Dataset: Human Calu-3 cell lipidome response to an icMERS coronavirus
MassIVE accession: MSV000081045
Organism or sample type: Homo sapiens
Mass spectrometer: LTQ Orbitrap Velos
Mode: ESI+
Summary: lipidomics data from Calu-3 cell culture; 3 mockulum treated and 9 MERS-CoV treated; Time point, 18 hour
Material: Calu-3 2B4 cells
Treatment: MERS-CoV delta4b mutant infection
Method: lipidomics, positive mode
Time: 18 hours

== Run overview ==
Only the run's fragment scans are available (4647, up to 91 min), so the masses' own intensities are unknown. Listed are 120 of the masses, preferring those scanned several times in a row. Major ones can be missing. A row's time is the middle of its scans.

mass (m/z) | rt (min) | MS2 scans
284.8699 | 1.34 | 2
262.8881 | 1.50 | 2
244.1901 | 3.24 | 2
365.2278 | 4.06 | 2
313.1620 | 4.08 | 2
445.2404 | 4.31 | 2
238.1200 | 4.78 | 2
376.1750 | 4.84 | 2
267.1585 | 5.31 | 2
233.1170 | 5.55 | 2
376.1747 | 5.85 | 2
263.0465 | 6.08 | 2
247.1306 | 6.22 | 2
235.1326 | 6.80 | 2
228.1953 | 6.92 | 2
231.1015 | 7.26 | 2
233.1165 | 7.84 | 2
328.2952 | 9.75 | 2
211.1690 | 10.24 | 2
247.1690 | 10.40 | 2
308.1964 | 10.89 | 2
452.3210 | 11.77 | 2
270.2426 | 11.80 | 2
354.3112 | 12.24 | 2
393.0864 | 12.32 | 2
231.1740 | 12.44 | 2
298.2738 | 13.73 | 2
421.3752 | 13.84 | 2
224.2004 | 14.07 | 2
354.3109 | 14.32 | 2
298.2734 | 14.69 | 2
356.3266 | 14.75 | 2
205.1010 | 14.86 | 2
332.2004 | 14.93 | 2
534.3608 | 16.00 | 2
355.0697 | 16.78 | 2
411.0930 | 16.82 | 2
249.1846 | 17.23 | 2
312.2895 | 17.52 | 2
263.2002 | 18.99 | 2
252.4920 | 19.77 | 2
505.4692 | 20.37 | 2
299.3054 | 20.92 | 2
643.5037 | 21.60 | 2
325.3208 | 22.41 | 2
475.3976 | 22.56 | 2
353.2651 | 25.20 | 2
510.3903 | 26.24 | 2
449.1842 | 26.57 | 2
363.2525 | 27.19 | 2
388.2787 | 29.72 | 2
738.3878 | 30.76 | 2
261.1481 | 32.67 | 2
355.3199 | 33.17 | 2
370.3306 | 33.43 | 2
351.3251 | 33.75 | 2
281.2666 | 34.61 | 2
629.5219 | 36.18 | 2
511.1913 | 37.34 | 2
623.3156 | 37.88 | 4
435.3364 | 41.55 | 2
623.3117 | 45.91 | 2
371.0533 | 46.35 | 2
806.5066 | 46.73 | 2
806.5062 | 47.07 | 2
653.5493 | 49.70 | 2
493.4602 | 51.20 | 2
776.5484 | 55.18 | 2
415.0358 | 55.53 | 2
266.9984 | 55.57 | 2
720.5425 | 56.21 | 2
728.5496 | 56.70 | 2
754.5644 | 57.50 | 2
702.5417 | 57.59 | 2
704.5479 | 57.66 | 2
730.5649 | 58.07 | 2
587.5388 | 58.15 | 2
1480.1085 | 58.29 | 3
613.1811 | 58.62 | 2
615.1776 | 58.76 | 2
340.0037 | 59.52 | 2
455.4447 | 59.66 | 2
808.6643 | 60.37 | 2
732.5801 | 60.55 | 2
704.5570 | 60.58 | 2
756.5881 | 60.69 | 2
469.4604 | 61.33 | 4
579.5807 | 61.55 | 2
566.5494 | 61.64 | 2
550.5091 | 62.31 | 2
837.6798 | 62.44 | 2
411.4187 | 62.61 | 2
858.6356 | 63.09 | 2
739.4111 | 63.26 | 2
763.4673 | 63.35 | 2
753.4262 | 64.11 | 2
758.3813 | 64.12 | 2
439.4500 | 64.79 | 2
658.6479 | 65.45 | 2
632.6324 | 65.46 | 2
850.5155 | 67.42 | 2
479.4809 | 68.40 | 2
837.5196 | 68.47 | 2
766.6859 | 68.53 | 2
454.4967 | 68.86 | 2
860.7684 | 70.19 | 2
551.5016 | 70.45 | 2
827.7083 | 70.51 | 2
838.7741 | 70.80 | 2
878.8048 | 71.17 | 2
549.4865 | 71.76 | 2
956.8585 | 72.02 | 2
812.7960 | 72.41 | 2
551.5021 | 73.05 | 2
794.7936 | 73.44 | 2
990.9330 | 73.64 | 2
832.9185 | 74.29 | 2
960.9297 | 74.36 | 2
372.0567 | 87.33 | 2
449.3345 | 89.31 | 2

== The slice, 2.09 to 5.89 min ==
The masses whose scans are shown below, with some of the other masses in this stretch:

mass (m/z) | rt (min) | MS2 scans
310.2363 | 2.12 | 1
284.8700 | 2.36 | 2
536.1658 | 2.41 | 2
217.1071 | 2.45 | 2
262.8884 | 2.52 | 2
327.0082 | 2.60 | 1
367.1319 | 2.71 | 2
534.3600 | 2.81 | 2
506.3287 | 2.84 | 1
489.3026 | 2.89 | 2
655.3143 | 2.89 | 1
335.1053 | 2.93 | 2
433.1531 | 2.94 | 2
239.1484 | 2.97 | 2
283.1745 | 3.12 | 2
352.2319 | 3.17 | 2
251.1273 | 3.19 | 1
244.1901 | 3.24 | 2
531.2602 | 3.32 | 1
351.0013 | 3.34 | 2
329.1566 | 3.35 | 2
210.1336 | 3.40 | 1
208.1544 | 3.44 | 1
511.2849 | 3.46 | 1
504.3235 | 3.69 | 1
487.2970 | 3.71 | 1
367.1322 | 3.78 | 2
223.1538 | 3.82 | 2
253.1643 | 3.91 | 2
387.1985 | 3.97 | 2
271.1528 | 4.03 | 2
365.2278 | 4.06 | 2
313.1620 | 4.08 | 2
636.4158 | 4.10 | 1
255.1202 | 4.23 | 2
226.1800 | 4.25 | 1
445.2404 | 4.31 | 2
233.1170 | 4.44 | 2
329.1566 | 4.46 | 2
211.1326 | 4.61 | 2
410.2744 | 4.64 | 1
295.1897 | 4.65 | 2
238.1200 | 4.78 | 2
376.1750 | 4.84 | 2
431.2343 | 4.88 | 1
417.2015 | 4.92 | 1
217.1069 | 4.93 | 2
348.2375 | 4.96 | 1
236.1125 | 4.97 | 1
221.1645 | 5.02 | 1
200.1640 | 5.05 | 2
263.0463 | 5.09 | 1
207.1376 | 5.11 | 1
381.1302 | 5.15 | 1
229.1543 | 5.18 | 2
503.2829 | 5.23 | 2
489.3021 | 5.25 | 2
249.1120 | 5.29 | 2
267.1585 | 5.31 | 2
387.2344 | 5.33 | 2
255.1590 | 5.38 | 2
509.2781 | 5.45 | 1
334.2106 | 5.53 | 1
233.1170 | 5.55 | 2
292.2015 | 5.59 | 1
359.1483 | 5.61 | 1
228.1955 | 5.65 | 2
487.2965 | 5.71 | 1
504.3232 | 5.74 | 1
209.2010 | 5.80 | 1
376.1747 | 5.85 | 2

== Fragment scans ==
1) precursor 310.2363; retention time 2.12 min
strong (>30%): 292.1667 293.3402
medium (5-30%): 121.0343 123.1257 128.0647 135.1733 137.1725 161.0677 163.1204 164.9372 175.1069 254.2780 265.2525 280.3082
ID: Best ion formula, uncertain: C16H33NNaO3+. Another ion of the same compound would help confirm this. Some main peaks are unassigned, so the spectrum may be mixed.

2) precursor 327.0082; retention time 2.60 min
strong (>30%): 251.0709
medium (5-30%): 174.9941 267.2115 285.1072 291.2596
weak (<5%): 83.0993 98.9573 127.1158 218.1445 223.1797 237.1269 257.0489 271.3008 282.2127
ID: Best ion formula, uncertain: C9H19Cl3O4P+. A better scan would help confirm this. Some main peaks are unassigned, so the spectrum may be mixed.

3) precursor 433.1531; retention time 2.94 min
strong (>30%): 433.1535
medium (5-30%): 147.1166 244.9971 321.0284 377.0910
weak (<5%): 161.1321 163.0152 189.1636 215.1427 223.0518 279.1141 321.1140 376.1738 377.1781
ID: Losses from the precursor: C4H8 to 377.0910. Small ions: 161.1321 C12H17+, 147.1166 C11H15+. Formula: undetermined. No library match.

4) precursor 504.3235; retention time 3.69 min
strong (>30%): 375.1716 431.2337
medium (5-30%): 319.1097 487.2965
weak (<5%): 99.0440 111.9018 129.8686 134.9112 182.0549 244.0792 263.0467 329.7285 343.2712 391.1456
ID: Best ion formula, uncertain: C29H47NO4P+. (p = 0.59).
Peak assignments:
  319.1097: C17H20O4P+
  375.1716: C21H28O4P+
  431.2337: C25H36O4P+ (loss of C4H11N)
  487.2965: C29H44O4P+ (loss of NH3)
Candidates for C29H43O4P [M+NH4]+, with the chance of each:
  CC(C)(C)c1cc2c(c(C(C)(C)C)c1)OP(=O)(O)Oc1c(cc(C(C)(C)C)cc1C(C)(C)C)C2 (47%)
  none of these (53%)

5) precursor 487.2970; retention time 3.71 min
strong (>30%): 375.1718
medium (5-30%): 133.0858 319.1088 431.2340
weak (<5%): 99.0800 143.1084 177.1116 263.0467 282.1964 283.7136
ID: [M+H]+ of C29H43O4P; best candidate, uncertain: CC(C)(C)c1cc2c(c(C(C)(C)C)c1)OP(=O)(O)Oc1c(cc(C(C)(C)C)cc1C(C)(C)C)C2. (p = 0.52).
Peak assignments:
  319.1088: C17H20O4P+
  375.1718: C21H28O4P+
  431.2340: C25H36O4P+ (loss of C4H8)
Candidates for C29H43O4P [M+H]+, with the chance of each:
  CC(C)(C)c1cc2c(c(C(C)(C)C)c1)OP(=O)(O)Oc1c(cc(C(C)(C)C)cc1C(C)(C)C)C2 (52%)
  none of these (48%)

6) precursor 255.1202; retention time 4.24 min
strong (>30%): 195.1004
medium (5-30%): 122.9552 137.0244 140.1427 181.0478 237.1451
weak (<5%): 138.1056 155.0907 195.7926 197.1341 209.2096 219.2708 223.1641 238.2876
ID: Losses from the precursor: C2H4O2 to 195.1004. Formula: undetermined. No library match.

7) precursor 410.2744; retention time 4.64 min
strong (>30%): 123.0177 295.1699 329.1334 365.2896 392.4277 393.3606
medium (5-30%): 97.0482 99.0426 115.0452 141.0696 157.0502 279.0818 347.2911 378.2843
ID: Small ions: 141.0696 C11H9+. Formula: undetermined. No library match.

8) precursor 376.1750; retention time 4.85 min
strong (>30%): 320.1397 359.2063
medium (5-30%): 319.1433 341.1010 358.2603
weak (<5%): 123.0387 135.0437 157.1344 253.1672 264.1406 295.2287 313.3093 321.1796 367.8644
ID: Best ion formula, uncertain: C20H26NO6+. A better scan would help confirm this. Some main peaks are unassigned, so the spectrum may be mixed.

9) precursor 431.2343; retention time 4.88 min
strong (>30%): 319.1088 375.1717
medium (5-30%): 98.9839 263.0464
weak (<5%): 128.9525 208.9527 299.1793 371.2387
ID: Losses from the precursor: C4H8 to 375.1717. Ranked ion formulas (unconfirmed): C25H36O4P+, score 0.33. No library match.

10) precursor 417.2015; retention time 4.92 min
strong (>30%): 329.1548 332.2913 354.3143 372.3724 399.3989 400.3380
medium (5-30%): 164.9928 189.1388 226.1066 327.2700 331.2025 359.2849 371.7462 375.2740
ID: Best ion formula, uncertain: C22H29N2O6+. Another ion of the same compound would help confirm this. Some main peaks are unassigned, so the spectrum may be mixed.

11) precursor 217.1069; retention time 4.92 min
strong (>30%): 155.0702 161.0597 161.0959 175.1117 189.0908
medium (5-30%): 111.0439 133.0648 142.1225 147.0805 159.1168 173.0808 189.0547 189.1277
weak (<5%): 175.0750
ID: Best ion formula, uncertain: C10H17O5+. The call may need more than this one scan.

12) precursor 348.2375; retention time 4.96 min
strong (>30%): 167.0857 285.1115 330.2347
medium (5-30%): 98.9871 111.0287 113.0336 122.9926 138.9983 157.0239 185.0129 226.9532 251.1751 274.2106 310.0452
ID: Best ion formula, uncertain: C17H34NO6+. A better scan would help confirm this. Some main peaks are unassigned, so the spectrum may be mixed.

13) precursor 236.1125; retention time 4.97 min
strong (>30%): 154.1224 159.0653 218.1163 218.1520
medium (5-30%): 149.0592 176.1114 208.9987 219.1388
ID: [M+NH4]+ of C9H14O6, probably triacetin, CC(=O)OCC(COC(C)=O)OC(C)=O.

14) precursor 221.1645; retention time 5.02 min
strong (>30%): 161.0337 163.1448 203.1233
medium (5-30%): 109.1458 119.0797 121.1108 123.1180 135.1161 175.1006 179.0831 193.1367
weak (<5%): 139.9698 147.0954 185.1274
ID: Best ion formula, uncertain: C13H21N2O+. Some main peaks are unassigned, so the spectrum may be mixed.

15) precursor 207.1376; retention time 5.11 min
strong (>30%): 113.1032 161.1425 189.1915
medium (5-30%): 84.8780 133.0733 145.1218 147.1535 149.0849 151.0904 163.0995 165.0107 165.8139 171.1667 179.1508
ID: Ion formula C13H19O2+; adduct and structure open. A better scan would help confirm this. Some main peaks are unassigned, so the spectrum may be mixed.

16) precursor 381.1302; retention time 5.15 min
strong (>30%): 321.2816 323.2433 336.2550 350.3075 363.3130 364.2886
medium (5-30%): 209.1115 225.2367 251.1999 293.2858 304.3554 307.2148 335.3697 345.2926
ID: Best ion formula, uncertain: C20H22NaO6+. Some main peaks are unassigned, so the spectrum may be mixed.

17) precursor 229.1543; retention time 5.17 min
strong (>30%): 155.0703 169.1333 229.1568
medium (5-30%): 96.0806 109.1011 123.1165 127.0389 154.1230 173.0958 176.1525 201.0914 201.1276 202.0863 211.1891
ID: Losses from the precursor: C2H4O2 to 169.1333, C2H5NO2 to 154.1230. Small ions: 169.1333 C9H17N2O+, 155.0703 C8H11O3+, 154.1230 C9H16NO+, 127.0389 C6H7O3+, 123.1165 C9H15+, 109.1011 C8H13+, 96.0806 C6H10N+. Formula: undetermined. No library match.

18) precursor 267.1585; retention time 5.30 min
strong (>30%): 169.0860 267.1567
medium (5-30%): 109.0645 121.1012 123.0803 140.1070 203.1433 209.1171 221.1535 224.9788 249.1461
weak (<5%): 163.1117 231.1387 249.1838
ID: Losses from the precursor: 2 H2O to 231.1387, CH2O2 to 221.1535, CH2O2 + H2O to 203.1433, C6H10O4 to 121.1012. Small ions: 163.1117 C11H15O+, 123.0803 C8H11O+, 121.1012 C9H13+, 109.0645 C7H9O+. Formula: undetermined. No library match.

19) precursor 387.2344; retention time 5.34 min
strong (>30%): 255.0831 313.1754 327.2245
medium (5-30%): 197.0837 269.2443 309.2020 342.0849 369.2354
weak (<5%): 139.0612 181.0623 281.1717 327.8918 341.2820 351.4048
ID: Best ion formula, uncertain: C18H36NaO7+. A better scan would help confirm this. Some main peaks are unassigned, so the spectrum may be mixed.

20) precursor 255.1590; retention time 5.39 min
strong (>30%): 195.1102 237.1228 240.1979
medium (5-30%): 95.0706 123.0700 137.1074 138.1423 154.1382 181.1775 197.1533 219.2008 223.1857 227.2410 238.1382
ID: Best ion formula, uncertain: C14H23O4+. A better scan would help confirm this. Some main peaks are unassigned, so the spectrum may be mixed.

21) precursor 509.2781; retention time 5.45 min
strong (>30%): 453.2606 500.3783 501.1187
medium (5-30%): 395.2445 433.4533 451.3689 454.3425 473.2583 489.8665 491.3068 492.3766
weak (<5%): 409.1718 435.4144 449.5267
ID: Ion formula C29H43NaO4P+; adduct and structure open. Another ion of the same compound would help confirm this. Some main peaks are unassigned, so the spectrum may be mixed.

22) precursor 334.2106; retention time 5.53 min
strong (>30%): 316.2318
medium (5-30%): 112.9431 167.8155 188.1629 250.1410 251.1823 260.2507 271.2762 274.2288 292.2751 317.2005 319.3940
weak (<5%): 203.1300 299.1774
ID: Best ion formula, uncertain: C18H28N3O3+. A better scan would help confirm this. Some main peaks are unassigned, so the spectrum may be mixed.

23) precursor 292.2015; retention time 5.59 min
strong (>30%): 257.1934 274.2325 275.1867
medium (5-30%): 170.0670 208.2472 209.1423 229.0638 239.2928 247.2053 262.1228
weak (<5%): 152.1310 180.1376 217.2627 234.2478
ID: Best ion formula, uncertain: C16H26N3O2+. A better scan would help confirm this. Some main peaks are unassigned, so the spectrum may be mixed.

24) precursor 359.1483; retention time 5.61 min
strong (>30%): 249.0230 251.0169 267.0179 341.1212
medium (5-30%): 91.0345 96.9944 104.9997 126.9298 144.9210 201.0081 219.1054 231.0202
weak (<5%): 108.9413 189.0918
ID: Best ion formula, uncertain: C20H23O6+. Another ion of the same compound would help confirm this. Some main peaks are unassigned, so the spectrum may be mixed.

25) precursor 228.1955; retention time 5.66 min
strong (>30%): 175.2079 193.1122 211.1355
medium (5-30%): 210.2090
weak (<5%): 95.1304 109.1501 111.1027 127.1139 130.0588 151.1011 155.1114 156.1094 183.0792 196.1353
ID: Best ion formula, uncertain: C13H26NO2+. A better scan would help confirm this. Some main peaks are unassigned, so the spectrum may be mixed.

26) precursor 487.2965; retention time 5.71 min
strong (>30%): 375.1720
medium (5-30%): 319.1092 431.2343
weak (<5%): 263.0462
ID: [M+H]+ of C29H43O4P; best candidate, uncertain: CC(C)(C)c1cc2c(c(C(C)(C)C)c1)OP(=O)(O)Oc1c(cc(C(C)(C)C)cc1C(C)(C)C)C2. (p = 0.54).
Peak assignments:
  319.1092: C17H20O4P+
  375.1720: C21H28O4P+
  431.2343: C25H36O4P+ (loss of C4H8)
Candidates for C29H43O4P [M+H]+, with the chance of each:
  CC(C)(C)c1cc2c(c(C(C)(C)C)c1)OP(=O)(O)Oc1c(cc(C(C)(C)C)cc1C(C)(C)C)C2 (54%)
  CC(C)(C)c1ccc2c(C(C)(C)C)c1Cc1c(C(C)(C)C)ccc(c1C(C)(C)C)OP(=O)(O)O2 (4%)
  COP1(=O)Oc2c(cc(C(C)(C)C)cc2C(C)(C)C)-c2cc(C(C)(C)C)cc(C(C)(C)C)c2O1 (4%)
  CC(C)(C)c1cc2c(c(C(C)(C)C)c1)Cc1c(cc(C(C)(C)C)cc1C(C)(C)C)OP(=O)(O)O2 (4%)
  none of these (34%)

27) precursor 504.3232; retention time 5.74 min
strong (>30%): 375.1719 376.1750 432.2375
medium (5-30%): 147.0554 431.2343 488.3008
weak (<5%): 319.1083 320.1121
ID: Best ion formula, uncertain: C29H47NO4P+. Another ion of the same compound would help confirm this. Some main peaks are unassigned, so the spectrum may be mixed.

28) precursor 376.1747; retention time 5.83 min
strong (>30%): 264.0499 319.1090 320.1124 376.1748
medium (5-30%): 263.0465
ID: Best ion formula, uncertain: C20H26NO6+. A better scan would help confirm this. (p = 0.69).
Peak assignments:
  264.0499: C12H10NO6+
  320.1124: C16H18NO6+ (loss of C4H8)
  376.1748: C20H26NO6+ (precursor)

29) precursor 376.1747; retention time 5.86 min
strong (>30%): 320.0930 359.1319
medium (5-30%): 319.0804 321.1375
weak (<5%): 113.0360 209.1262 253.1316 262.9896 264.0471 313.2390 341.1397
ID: Best ion formula, uncertain: C20H26NO6+. A better scan would help confirm this. Some main peaks are unassigned, so the spectrum may be mixed.

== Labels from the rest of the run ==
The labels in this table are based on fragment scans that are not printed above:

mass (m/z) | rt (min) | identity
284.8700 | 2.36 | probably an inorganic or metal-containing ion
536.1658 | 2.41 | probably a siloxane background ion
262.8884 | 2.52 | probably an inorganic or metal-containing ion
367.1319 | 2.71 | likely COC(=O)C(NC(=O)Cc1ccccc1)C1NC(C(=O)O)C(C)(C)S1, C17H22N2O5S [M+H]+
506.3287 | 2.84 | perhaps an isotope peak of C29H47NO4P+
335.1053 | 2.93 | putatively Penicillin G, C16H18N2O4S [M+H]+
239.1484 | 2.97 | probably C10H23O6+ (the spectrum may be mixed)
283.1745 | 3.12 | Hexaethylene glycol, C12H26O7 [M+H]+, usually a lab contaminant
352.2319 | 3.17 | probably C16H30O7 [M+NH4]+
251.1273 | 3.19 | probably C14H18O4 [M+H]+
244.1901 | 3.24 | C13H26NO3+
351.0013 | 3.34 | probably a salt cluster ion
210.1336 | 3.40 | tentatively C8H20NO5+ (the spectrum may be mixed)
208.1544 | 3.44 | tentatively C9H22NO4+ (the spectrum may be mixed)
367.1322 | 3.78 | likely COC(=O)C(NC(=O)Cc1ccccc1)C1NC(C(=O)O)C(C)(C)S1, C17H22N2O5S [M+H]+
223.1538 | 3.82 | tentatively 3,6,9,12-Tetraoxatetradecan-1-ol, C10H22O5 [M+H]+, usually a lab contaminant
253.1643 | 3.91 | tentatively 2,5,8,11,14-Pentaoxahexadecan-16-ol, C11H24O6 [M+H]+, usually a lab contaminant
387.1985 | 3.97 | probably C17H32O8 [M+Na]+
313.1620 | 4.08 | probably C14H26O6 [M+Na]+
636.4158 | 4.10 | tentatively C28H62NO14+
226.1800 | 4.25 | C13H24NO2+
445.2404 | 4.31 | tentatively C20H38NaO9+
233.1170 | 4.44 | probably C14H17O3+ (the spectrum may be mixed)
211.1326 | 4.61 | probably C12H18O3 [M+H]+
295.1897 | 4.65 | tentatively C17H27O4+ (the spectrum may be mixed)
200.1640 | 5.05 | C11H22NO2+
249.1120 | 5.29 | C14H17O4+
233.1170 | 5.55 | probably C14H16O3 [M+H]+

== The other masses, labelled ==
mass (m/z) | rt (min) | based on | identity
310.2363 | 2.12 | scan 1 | tentatively C16H33NNaO3+ (the spectrum may be mixed)
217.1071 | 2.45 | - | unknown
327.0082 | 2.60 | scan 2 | tentatively C9H19Cl3O4P+ (the spectrum may be mixed)
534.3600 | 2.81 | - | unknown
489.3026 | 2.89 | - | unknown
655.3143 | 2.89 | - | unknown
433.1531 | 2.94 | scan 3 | unknown
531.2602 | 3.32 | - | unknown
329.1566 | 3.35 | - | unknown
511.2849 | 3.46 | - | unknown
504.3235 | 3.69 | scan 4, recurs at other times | tentatively C29H47NO4P+ (perhaps background, or a peak's tail)
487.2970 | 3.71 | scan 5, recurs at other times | tentatively CC(C)(C)c1cc2c(c(C(C)(C)C)c1)OP(=O)(O)Oc1c(cc(C(C)(C)C)cc1C(C)(C)C)C2, C29H43O4P [M+H]+, usually a lab contaminant (perhaps background, or a peak's tail)
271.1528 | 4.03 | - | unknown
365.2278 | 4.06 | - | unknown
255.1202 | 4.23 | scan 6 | unknown
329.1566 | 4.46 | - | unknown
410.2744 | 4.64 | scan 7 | unknown
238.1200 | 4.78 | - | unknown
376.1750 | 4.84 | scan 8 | tentatively C20H26NO6+ (the spectrum may be mixed)
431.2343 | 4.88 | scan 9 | unknown
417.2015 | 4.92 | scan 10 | tentatively C22H29N2O6+ (the spectrum may be mixed)
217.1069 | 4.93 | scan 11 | tentatively C10H17O5+
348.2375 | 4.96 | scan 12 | tentatively C17H34NO6+ (the spectrum may be mixed)
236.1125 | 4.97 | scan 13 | likely triacetin, C9H14O6 [M+NH4]+
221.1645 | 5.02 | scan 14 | tentatively C13H21N2O+ (the spectrum may be mixed)
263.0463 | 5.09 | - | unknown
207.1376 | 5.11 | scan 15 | probably C13H19O2+ (the spectrum may be mixed)
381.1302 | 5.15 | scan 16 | tentatively C20H22NaO6+ (the spectrum may be mixed)
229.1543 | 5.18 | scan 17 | unknown
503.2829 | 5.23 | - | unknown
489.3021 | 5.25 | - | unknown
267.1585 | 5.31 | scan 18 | unknown
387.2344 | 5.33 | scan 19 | tentatively C18H36NaO7+ (the spectrum may be mixed)
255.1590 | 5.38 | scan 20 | tentatively C14H23O4+ (the spectrum may be mixed)
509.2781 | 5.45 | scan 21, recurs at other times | probably C29H43NaO4P+ (the spectrum may be mixed) (perhaps background, or a peak's tail)
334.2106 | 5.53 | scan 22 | tentatively C18H28N3O3+ (the spectrum may be mixed)
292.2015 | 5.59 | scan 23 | tentatively C16H26N3O2+ (the spectrum may be mixed)
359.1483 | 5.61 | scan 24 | tentatively C20H23O6+ (the spectrum may be mixed)
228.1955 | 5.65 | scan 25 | tentatively C13H26NO2+ (the spectrum may be mixed)
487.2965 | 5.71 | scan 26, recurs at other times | tentatively CC(C)(C)c1cc2c(c(C(C)(C)C)c1)OP(=O)(O)Oc1c(cc(C(C)(C)C)cc1C(C)(C)C)C2, C29H43O4P [M+H]+, usually a lab contaminant (perhaps background, or a peak's tail)
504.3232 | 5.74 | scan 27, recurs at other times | tentatively C29H47NO4P+ (the spectrum may be mixed) (perhaps background, or a peak's tail)
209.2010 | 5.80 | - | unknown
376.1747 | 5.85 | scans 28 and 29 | tentatively C20H26NO6+